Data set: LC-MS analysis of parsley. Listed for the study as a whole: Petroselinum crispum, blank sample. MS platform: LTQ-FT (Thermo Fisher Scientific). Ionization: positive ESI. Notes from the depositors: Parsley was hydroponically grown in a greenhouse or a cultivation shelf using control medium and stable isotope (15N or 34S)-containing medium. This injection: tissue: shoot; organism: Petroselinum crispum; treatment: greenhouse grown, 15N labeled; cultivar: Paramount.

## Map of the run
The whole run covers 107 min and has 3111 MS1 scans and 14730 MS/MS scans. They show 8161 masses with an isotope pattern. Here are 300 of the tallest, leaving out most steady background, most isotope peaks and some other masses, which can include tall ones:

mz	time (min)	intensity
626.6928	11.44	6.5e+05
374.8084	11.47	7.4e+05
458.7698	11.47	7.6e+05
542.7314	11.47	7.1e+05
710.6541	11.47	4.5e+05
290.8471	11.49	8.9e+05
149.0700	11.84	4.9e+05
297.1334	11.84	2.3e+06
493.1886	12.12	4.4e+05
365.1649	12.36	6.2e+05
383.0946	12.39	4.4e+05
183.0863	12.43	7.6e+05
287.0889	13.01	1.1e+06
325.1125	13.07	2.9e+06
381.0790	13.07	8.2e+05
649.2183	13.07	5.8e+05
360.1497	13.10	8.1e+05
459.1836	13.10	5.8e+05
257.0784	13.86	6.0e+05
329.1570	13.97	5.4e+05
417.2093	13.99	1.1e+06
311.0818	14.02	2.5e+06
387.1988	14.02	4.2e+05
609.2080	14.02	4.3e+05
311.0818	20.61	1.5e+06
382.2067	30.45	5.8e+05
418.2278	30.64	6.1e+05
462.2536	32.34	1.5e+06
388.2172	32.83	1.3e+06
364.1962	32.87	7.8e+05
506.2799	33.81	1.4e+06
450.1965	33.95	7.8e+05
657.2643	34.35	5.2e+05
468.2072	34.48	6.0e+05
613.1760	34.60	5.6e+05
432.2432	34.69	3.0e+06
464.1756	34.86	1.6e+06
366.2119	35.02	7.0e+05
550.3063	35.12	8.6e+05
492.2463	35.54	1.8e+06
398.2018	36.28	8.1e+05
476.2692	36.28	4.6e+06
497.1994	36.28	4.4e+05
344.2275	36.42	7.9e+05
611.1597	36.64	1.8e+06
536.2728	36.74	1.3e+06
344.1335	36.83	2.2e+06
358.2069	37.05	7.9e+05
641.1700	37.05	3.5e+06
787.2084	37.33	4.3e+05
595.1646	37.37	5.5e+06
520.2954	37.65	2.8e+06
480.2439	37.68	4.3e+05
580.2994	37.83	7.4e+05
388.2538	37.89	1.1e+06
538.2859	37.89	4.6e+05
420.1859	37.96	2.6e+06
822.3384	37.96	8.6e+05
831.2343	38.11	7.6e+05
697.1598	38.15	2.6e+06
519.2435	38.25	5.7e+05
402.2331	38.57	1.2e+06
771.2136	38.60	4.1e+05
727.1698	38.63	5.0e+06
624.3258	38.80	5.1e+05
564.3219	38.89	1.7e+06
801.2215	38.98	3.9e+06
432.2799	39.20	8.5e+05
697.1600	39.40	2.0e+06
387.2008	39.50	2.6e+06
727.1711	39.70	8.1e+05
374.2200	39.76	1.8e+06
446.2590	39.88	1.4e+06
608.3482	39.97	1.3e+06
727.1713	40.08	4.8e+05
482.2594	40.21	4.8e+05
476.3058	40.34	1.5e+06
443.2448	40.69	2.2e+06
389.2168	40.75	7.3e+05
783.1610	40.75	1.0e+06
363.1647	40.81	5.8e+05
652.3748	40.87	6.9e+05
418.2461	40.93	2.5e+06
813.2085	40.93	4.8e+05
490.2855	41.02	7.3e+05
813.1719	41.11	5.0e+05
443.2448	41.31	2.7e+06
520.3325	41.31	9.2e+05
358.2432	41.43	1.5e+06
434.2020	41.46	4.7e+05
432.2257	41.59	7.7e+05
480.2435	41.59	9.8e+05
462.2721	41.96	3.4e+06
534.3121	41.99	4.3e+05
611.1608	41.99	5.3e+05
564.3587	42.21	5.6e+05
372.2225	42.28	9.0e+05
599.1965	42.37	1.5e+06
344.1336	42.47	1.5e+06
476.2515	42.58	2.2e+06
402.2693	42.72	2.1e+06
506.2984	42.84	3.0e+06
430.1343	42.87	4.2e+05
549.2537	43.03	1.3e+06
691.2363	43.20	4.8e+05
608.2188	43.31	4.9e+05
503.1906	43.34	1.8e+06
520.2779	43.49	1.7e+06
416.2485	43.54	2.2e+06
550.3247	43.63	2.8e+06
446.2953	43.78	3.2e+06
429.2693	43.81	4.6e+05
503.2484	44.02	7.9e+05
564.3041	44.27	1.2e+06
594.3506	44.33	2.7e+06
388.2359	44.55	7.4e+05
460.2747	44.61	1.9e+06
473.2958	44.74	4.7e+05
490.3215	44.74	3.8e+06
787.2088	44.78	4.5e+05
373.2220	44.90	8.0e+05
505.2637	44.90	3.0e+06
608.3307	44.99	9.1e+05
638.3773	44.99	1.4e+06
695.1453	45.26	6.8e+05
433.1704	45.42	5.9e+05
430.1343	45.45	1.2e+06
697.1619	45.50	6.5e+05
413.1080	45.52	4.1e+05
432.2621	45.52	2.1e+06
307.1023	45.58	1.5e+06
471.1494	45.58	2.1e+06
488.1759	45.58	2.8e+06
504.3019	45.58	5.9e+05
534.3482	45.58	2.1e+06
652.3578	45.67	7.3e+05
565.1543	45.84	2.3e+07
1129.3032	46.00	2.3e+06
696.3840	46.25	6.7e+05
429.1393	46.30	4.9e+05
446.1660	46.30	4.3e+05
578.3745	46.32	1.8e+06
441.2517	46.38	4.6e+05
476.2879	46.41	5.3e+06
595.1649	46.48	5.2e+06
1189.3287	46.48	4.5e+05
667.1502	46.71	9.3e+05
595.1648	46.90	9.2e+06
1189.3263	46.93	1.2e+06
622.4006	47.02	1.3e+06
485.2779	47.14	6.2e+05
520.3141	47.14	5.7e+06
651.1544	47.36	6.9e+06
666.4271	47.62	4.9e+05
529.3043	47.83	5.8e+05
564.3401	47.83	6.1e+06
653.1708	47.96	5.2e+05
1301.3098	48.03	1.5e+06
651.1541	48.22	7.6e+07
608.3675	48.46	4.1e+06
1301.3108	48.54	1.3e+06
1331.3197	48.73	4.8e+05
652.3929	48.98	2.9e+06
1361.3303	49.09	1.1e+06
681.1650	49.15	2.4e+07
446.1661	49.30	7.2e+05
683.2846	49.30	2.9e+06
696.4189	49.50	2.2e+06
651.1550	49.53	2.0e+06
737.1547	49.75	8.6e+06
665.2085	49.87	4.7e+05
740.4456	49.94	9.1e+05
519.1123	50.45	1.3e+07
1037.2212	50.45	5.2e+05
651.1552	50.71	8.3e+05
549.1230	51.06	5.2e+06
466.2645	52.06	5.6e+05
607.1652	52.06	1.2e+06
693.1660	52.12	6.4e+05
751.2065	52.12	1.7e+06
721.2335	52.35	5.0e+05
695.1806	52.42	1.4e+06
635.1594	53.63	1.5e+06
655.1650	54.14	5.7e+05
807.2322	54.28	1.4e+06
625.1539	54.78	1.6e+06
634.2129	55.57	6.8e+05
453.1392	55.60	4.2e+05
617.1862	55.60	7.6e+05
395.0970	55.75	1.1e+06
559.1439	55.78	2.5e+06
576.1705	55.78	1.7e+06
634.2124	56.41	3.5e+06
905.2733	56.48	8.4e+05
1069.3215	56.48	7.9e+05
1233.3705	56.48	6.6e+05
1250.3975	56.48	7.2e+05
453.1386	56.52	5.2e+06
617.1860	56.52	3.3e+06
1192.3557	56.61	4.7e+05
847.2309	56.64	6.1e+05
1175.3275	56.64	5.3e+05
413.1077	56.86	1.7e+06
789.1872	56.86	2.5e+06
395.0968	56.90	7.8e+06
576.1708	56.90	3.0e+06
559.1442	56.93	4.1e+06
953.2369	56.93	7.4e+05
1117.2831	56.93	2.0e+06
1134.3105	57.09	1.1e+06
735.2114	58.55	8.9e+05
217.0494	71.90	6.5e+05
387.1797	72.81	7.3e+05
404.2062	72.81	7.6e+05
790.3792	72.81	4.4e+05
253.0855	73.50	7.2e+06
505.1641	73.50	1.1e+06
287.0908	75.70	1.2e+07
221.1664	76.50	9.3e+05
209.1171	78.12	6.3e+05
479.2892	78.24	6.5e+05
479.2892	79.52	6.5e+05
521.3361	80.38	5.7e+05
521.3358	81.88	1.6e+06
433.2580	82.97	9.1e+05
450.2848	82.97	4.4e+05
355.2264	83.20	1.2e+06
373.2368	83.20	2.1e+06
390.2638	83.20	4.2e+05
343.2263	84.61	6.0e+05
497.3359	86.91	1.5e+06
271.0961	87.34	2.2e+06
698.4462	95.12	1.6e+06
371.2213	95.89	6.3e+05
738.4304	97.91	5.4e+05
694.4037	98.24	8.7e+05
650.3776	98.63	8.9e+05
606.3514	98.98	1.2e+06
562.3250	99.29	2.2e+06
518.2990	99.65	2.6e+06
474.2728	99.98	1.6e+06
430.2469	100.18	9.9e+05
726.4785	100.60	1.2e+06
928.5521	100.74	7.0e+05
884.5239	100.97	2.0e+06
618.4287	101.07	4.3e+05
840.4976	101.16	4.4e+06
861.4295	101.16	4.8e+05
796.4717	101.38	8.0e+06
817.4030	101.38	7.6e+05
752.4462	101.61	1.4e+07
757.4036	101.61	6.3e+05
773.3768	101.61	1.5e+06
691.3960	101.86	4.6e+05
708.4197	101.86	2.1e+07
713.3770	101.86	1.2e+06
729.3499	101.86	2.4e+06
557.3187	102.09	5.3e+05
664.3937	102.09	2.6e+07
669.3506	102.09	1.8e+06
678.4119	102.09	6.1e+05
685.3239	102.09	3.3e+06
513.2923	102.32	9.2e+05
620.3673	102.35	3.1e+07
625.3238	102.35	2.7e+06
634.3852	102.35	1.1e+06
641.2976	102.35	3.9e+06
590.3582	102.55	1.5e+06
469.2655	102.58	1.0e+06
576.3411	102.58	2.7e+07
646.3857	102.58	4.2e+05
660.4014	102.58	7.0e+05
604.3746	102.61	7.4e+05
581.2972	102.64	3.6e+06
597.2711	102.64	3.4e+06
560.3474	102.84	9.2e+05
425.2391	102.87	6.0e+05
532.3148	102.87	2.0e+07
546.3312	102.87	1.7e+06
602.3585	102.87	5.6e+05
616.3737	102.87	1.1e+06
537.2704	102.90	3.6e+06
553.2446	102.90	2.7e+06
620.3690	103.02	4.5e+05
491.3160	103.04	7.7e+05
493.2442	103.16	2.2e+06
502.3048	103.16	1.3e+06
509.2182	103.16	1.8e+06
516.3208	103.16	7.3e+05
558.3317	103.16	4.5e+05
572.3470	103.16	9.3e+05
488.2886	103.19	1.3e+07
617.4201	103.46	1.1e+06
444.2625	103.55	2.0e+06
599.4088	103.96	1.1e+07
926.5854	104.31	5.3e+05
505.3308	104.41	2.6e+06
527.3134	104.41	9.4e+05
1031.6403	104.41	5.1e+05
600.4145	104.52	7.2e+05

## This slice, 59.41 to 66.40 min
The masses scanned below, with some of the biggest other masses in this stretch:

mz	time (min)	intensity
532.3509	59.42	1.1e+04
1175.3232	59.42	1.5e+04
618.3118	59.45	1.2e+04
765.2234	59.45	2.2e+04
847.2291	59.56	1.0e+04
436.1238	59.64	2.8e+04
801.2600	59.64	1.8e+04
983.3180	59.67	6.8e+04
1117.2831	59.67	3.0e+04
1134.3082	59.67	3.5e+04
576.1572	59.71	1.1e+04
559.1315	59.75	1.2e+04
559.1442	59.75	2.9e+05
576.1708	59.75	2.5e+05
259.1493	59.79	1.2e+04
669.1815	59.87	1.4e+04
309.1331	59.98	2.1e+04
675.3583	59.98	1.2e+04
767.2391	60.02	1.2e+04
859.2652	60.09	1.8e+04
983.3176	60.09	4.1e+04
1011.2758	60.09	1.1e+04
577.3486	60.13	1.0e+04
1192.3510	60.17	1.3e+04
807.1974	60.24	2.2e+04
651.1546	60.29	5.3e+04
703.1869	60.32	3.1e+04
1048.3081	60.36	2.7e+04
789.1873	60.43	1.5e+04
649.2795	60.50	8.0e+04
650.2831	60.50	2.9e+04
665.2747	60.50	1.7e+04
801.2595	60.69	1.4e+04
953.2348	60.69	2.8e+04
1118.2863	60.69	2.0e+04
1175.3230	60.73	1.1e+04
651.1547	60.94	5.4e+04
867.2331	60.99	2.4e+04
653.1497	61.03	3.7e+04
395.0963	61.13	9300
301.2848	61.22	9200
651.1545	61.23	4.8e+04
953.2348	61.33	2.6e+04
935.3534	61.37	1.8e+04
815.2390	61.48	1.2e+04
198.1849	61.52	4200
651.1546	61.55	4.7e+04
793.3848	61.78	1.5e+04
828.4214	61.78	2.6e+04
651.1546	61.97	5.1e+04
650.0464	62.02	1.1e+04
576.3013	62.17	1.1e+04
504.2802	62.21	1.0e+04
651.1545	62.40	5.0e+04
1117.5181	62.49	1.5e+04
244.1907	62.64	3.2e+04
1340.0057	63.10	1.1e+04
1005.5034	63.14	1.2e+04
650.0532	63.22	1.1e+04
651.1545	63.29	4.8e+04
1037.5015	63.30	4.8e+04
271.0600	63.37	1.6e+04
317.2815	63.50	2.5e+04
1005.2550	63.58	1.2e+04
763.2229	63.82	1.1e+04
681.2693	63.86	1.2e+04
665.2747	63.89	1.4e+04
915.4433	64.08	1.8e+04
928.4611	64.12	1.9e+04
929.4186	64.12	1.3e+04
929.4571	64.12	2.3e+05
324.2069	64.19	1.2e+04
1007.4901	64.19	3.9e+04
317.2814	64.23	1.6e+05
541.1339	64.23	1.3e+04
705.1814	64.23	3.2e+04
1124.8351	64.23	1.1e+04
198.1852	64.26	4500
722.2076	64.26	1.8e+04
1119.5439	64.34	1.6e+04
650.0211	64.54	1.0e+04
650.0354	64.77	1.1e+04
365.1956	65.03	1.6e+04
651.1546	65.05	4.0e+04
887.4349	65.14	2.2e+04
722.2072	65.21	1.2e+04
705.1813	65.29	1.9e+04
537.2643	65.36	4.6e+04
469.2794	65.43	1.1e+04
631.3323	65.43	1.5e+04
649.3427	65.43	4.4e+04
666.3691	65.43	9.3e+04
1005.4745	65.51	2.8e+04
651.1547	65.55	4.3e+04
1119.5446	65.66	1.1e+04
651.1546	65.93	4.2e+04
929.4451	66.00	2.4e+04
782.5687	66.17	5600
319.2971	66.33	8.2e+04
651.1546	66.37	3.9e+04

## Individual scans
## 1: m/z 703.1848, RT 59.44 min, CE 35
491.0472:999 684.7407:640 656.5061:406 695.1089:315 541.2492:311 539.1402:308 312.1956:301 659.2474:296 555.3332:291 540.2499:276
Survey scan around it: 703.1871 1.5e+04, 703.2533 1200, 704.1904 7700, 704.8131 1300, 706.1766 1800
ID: Best ion formula, uncertain: C31H36NaO17+. Much of the strong signal is not assigned to this ion.

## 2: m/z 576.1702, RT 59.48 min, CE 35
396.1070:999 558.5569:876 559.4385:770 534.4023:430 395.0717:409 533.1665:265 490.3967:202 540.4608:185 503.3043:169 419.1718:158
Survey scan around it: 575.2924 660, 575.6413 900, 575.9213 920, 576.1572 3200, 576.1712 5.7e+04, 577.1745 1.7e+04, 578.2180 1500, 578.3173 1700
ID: Precursor loses HNCO to 533.1665, C6H12O6 to 396.1070.

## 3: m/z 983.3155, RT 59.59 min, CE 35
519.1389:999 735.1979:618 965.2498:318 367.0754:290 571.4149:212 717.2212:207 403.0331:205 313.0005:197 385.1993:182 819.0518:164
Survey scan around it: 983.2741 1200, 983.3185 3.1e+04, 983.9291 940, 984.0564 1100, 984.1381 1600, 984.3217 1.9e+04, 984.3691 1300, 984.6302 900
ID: Best ion formula, uncertain: C46H56NaO22+.

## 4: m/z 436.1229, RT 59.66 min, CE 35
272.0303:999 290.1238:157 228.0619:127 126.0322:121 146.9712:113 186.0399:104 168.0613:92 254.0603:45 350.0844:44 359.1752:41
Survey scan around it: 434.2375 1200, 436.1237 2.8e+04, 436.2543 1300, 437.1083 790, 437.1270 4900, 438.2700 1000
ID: Unassigned.

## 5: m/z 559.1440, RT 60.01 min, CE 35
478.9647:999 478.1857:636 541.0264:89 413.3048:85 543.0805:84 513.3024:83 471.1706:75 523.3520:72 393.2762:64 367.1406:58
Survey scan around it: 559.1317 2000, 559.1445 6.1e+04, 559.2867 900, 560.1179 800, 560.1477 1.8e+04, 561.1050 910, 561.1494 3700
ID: Best ion formula, uncertain: C27H27O13+. Much of the strong signal is not assigned to this ion.

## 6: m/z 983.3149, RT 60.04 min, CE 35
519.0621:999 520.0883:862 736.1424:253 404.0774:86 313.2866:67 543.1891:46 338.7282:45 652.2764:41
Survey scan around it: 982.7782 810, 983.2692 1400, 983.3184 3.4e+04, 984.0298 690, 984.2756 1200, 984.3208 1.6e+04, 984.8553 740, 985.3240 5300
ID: Best ion formula, uncertain: C46H56NaO22+.

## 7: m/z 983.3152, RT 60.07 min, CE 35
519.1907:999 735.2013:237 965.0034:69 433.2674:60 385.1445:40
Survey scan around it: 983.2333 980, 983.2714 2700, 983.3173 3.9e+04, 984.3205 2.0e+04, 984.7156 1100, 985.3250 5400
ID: Best ion formula, uncertain: C46H56NaO22+.
Annotated peaks: 735.2013 = C30H39O21+; 385.1445 = C25H21O4+

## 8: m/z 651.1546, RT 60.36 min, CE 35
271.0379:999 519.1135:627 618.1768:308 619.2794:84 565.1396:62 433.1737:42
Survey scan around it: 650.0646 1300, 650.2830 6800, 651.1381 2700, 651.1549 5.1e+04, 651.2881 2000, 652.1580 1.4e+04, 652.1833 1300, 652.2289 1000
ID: Precursor loses C5H8O4 to 519.1135. Ranked ion formulas (unconfirmed): C37H26F3N2O4S+ 0.28; C40H25F2N2O3S+ 0.27.

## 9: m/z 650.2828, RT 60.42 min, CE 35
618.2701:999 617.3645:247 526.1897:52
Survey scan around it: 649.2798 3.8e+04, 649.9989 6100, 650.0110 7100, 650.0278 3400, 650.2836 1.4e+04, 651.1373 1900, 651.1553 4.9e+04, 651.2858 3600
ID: Unassigned. The spectrum may be mixed.

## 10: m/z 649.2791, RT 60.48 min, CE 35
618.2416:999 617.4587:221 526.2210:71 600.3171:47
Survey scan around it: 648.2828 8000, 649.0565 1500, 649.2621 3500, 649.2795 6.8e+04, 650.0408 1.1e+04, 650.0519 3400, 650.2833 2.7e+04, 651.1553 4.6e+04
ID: Ranked ion formulas (unconfirmed): C36H40F3N4O2S+ 0.15.

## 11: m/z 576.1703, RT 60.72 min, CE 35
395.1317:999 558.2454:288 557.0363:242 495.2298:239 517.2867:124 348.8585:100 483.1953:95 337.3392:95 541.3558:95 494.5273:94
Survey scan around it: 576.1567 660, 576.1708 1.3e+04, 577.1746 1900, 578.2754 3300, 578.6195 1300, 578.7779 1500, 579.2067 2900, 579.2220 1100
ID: Ranked ion formulas (unconfirmed): C19H34N3O15S+ 0.33.

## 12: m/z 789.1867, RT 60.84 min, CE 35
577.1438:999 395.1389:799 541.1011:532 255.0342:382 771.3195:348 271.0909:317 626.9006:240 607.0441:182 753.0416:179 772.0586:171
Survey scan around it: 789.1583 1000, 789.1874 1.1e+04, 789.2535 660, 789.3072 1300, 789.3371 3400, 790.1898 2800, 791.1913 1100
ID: Best ion formula, uncertain: C36H37O20+.

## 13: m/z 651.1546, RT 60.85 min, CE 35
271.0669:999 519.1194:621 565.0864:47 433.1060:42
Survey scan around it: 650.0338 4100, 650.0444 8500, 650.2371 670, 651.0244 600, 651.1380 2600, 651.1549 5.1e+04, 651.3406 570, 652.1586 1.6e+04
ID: Ranked ion formulas (unconfirmed): C23H32N4O16P+ 0.09.

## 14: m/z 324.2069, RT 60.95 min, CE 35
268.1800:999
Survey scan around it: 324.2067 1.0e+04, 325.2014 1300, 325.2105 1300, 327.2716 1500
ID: Best ion formula, uncertain: C20H26N3O+.
Annotated peaks: 268.1800 = C17H22N3+ loss of C3H4O

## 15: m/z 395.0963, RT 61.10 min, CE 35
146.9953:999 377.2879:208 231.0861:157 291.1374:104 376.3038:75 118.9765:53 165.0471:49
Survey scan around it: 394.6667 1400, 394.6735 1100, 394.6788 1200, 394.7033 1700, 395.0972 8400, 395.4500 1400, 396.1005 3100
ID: Unknown.

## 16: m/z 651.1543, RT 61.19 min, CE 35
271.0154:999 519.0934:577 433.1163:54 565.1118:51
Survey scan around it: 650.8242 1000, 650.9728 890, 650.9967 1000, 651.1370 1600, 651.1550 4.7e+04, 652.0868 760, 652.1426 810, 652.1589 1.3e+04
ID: Ranked ion formulas (unconfirmed): C23H32N4O16P+ 0.13.

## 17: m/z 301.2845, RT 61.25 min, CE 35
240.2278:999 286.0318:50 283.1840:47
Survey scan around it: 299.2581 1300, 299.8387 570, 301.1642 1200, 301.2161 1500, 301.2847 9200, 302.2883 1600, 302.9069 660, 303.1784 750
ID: Best ion formula, uncertain: C17H37N2O2+. Much of the strong signal is not assigned to this ion.

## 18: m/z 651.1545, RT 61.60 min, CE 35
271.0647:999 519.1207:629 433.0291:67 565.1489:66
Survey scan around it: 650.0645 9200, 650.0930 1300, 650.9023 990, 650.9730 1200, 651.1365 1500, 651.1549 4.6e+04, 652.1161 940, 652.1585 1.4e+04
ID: Ranked ion formulas (unconfirmed): C40H25F2N2O3S+ 0.27; C23H32N4O16P+ 0.10.

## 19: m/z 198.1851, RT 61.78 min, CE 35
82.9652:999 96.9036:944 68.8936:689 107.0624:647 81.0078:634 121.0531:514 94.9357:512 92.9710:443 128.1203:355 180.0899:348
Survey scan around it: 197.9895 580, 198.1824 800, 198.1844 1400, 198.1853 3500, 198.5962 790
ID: Best ion formula, uncertain: C12H24NO+. Much of the strong signal is not assigned to this ion. The spectrum may be mixed.

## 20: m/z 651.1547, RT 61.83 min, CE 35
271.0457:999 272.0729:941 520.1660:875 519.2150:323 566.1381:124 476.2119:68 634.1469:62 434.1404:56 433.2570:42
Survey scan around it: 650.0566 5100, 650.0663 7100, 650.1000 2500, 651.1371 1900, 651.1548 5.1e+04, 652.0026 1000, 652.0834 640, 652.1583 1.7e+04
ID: The ion is C29H31O17+. This scan alone may not settle the call.
Annotated peaks: 271.0457 = C11H11O8+

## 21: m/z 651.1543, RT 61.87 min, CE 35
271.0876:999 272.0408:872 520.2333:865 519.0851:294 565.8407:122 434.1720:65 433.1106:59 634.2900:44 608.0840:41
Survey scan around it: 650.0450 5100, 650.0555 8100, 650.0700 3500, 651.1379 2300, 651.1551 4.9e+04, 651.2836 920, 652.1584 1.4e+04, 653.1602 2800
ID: The ion is C29H31O17+. This scan alone may not settle the call. Much of the strong signal is not assigned to this ion.

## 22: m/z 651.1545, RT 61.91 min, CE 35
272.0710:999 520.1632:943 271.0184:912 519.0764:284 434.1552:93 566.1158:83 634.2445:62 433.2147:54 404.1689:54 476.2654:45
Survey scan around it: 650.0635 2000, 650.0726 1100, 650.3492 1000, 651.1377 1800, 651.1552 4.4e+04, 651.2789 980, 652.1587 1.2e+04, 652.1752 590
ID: The ion is C29H31O17+. This scan alone may not settle the call. Much of the strong signal is not assigned to this ion.

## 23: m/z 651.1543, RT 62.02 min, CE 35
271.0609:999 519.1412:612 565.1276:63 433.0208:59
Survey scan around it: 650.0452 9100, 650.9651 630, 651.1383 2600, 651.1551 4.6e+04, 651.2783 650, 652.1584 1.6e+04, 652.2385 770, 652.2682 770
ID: The ion is C29H31O17+. This scan alone may not settle the call.
Annotated peaks: 271.0609 = C15H11O5+

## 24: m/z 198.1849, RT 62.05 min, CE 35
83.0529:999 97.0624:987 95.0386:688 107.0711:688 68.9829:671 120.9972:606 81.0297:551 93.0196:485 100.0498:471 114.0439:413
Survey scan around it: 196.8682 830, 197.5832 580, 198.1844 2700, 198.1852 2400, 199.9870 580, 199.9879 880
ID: Best ion formula, uncertain: C12H24NO+. Much of the strong signal is not assigned to this ion. The spectrum may be mixed.

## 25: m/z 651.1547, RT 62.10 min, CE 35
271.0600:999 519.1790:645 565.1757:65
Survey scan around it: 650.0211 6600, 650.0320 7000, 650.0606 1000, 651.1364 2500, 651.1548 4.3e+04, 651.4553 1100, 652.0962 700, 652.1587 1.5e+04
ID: The ion is C29H31O17+. This scan alone may not settle the call.
Annotated peaks: 271.0600 = C15H11O5+

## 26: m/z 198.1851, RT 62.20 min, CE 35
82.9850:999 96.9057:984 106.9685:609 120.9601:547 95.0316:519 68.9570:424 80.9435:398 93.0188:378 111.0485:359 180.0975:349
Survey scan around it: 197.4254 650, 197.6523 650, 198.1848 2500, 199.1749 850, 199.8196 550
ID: Best ion formula, uncertain: C12H24NO+. Much of the strong signal is not assigned to this ion.

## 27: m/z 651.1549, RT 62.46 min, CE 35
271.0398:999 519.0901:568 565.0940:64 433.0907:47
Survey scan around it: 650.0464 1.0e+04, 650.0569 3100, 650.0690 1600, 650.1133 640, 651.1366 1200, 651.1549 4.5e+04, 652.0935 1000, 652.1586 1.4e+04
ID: Ranked ion formulas (unconfirmed): C27H32NaO17+ 0.29.

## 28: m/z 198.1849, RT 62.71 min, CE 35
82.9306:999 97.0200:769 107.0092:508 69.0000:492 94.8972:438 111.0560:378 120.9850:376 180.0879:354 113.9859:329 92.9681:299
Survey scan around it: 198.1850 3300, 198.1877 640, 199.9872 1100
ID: Best ion formula, uncertain: C12H24NO+. Much of the strong signal is not assigned to this ion.

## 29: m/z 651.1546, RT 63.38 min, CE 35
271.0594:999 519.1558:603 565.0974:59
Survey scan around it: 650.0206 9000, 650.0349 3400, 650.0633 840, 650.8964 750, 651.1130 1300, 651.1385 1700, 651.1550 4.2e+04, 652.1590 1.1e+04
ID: Ranked ion formulas (unconfirmed): C33H33O10P2+ 0.33.

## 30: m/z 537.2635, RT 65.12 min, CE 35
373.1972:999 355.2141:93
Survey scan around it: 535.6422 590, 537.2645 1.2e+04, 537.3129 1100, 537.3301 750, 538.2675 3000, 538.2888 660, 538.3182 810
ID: Ranked ion formulas (unconfirmed): C26H42N4O4PS+ 0.17.

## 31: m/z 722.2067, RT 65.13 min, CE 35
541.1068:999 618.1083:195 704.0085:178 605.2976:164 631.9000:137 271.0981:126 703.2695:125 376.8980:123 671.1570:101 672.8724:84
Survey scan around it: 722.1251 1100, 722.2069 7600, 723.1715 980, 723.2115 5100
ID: Best ion formula, uncertain: C36H36NO15+.
Annotated peaks: 541.1068 = C22H23NO15+•; 271.0981 = C19H13NO+•

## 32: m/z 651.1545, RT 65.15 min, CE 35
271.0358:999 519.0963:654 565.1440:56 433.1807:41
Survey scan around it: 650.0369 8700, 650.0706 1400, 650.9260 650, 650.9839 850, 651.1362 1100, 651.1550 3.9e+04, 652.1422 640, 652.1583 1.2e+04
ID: Ranked ion formulas (unconfirmed): C23H32N4O16P+ 0.16.

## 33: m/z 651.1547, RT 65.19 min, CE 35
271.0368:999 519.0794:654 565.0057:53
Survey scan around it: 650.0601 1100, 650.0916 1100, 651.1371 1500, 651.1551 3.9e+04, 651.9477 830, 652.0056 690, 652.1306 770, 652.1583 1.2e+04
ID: Ranked ion formulas (unconfirmed): C23H32N4O16P+ 0.17.

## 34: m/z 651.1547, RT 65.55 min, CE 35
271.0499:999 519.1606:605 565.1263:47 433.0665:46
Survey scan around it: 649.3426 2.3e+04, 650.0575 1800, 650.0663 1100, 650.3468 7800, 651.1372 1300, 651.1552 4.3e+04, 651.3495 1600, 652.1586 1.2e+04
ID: Ranked ion formulas (unconfirmed): C23H32N4O16P+ 0.08.

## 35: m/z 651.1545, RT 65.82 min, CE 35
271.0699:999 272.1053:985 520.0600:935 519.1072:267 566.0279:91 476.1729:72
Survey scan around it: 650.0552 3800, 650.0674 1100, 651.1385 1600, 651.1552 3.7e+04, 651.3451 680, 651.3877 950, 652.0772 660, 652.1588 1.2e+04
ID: Ranked ion formulas (unconfirmed): C23H32N4O16P+ 0.14.

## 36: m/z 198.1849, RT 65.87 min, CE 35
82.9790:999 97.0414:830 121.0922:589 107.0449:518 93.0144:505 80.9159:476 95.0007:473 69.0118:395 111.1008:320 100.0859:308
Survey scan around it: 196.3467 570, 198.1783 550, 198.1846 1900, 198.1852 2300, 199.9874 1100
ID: Best ion formula, uncertain: C12H24NO+. This scan alone may not settle the call. Much of the strong signal is not assigned to this ion. The spectrum may be mixed.

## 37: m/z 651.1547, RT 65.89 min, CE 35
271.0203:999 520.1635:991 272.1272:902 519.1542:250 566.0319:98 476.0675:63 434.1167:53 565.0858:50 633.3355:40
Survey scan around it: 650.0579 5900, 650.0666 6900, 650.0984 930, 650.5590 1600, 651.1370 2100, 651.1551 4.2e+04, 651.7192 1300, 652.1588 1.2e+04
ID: Ranked ion formulas (unconfirmed): C23H32N4O16P+ 0.24.

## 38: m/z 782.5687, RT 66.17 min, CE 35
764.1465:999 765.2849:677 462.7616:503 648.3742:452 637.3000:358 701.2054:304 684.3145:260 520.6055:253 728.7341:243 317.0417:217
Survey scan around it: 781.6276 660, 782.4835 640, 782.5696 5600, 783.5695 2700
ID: Best ion formula, uncertain: C44H81NO8P+. Much of the strong signal is not assigned to this ion.

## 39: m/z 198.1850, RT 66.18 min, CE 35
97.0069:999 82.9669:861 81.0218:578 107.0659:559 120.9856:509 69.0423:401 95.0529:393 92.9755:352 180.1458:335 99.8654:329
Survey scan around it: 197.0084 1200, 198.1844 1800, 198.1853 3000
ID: Best ion formula, uncertain: C12H24NO+. Much of the strong signal is not assigned to this ion.

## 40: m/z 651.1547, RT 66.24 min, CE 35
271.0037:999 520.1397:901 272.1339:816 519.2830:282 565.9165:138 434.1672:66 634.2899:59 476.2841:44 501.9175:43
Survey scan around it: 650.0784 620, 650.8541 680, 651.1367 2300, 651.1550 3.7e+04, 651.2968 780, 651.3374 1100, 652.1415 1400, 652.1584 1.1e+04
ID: Ranked ion formulas (unconfirmed): C23H32N4O16P+ 0.09.

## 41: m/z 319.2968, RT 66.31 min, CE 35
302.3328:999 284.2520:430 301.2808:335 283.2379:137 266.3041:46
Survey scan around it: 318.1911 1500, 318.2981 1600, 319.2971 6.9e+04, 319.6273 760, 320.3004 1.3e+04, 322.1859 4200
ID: Best ion formula, uncertain: C20H40NaO+. Much of the strong signal is not assigned to this ion.

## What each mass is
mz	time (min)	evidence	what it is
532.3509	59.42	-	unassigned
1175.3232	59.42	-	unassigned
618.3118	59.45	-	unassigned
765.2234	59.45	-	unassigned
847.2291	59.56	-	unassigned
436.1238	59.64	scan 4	unassigned
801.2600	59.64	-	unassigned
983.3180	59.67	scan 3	tentatively C46H56NaO22+
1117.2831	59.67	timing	probably [2M+H]+ of the molecule that gives 559.1442 (tentatively C27H26O13)
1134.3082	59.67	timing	probably [2M+NH4]+ of the molecule that gives 559.1442 (tentatively C27H26O13)
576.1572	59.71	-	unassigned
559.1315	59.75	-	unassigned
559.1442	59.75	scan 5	tentatively C27H27O13+ (the spectrum may be mixed), which with 1117.2831 and 1134.3082 fits [M+H]+ of C27H26O13
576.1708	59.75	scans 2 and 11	unassigned
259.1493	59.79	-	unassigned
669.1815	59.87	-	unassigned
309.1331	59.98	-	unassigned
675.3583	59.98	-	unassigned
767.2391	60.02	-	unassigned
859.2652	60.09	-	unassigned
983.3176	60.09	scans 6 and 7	tentatively C46H56NaO22+
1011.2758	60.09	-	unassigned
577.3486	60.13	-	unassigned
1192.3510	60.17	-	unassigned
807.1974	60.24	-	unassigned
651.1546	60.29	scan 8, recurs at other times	unassigned (perhaps background, or a peak's tail)
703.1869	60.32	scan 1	tentatively C31H36NaO17+ (the spectrum may be mixed)
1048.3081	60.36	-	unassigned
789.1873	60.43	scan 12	tentatively C36H37O20+
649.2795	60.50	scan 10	unassigned
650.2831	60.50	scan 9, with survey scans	probably an isotope peak of 649.2795
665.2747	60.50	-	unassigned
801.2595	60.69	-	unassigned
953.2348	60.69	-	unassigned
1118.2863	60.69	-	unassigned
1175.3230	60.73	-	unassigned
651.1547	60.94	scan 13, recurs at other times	unassigned (perhaps background, or a peak's tail)
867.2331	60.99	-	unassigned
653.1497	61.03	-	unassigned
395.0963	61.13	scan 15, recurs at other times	unassigned (perhaps background, or a peak's tail)
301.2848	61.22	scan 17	tentatively C17H37N2O2+ (the spectrum may be mixed)
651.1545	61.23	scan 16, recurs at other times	unassigned (perhaps background, or a peak's tail)
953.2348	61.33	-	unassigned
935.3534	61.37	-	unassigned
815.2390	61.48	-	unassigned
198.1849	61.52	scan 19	tentatively C12H24NO+ (the spectrum may be mixed)
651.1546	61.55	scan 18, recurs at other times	unassigned (perhaps background, or a peak's tail)
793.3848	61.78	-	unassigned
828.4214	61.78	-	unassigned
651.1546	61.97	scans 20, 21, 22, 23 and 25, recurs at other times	probably C29H31O17+ (perhaps background, or a peak's tail)
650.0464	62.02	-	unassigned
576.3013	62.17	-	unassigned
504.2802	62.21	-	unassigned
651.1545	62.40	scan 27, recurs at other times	unassigned (perhaps background, or a peak's tail)
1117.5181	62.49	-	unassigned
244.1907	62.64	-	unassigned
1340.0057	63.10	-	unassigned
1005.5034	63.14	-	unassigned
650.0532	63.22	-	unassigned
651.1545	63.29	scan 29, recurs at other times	unassigned (perhaps background, or a peak's tail)
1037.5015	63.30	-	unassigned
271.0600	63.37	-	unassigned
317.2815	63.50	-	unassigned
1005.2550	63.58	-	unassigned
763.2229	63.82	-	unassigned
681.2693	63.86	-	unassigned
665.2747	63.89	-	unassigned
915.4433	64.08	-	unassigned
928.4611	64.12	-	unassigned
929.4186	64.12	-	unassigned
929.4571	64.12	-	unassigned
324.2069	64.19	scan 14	tentatively C20H26N3O+
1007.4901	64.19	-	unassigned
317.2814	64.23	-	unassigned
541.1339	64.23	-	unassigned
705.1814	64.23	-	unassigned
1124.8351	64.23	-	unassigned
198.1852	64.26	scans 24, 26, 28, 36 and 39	tentatively C12H24NO+ (the spectrum may be mixed)
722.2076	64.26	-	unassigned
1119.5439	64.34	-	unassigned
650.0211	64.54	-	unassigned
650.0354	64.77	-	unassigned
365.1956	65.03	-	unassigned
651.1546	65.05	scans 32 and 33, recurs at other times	unassigned (perhaps background, or a peak's tail)
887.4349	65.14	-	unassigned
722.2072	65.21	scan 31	tentatively C36H36NO15+
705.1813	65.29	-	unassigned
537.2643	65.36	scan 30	unassigned
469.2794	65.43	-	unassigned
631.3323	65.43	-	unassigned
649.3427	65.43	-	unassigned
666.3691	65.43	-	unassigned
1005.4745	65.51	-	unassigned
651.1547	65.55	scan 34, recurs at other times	unassigned (perhaps background, or a peak's tail)
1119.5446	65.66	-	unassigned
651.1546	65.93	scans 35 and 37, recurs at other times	unassigned (perhaps background, or a peak's tail)
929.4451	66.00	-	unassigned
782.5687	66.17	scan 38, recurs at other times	tentatively C44H81NO8P+ (the spectrum may be mixed) (perhaps background, or a peak's tail)
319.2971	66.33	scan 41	tentatively C20H40NaO+ (the spectrum may be mixed)
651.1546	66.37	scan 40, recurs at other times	unassigned (perhaps background, or a peak's tail)

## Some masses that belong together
- At 59.75 min, 3 masses probably come from one molecule, C27H26O13: 559.1442 [M+H]+, 1117.2831 [2M+H]+ and 1134.3082 [2M+NH4]+.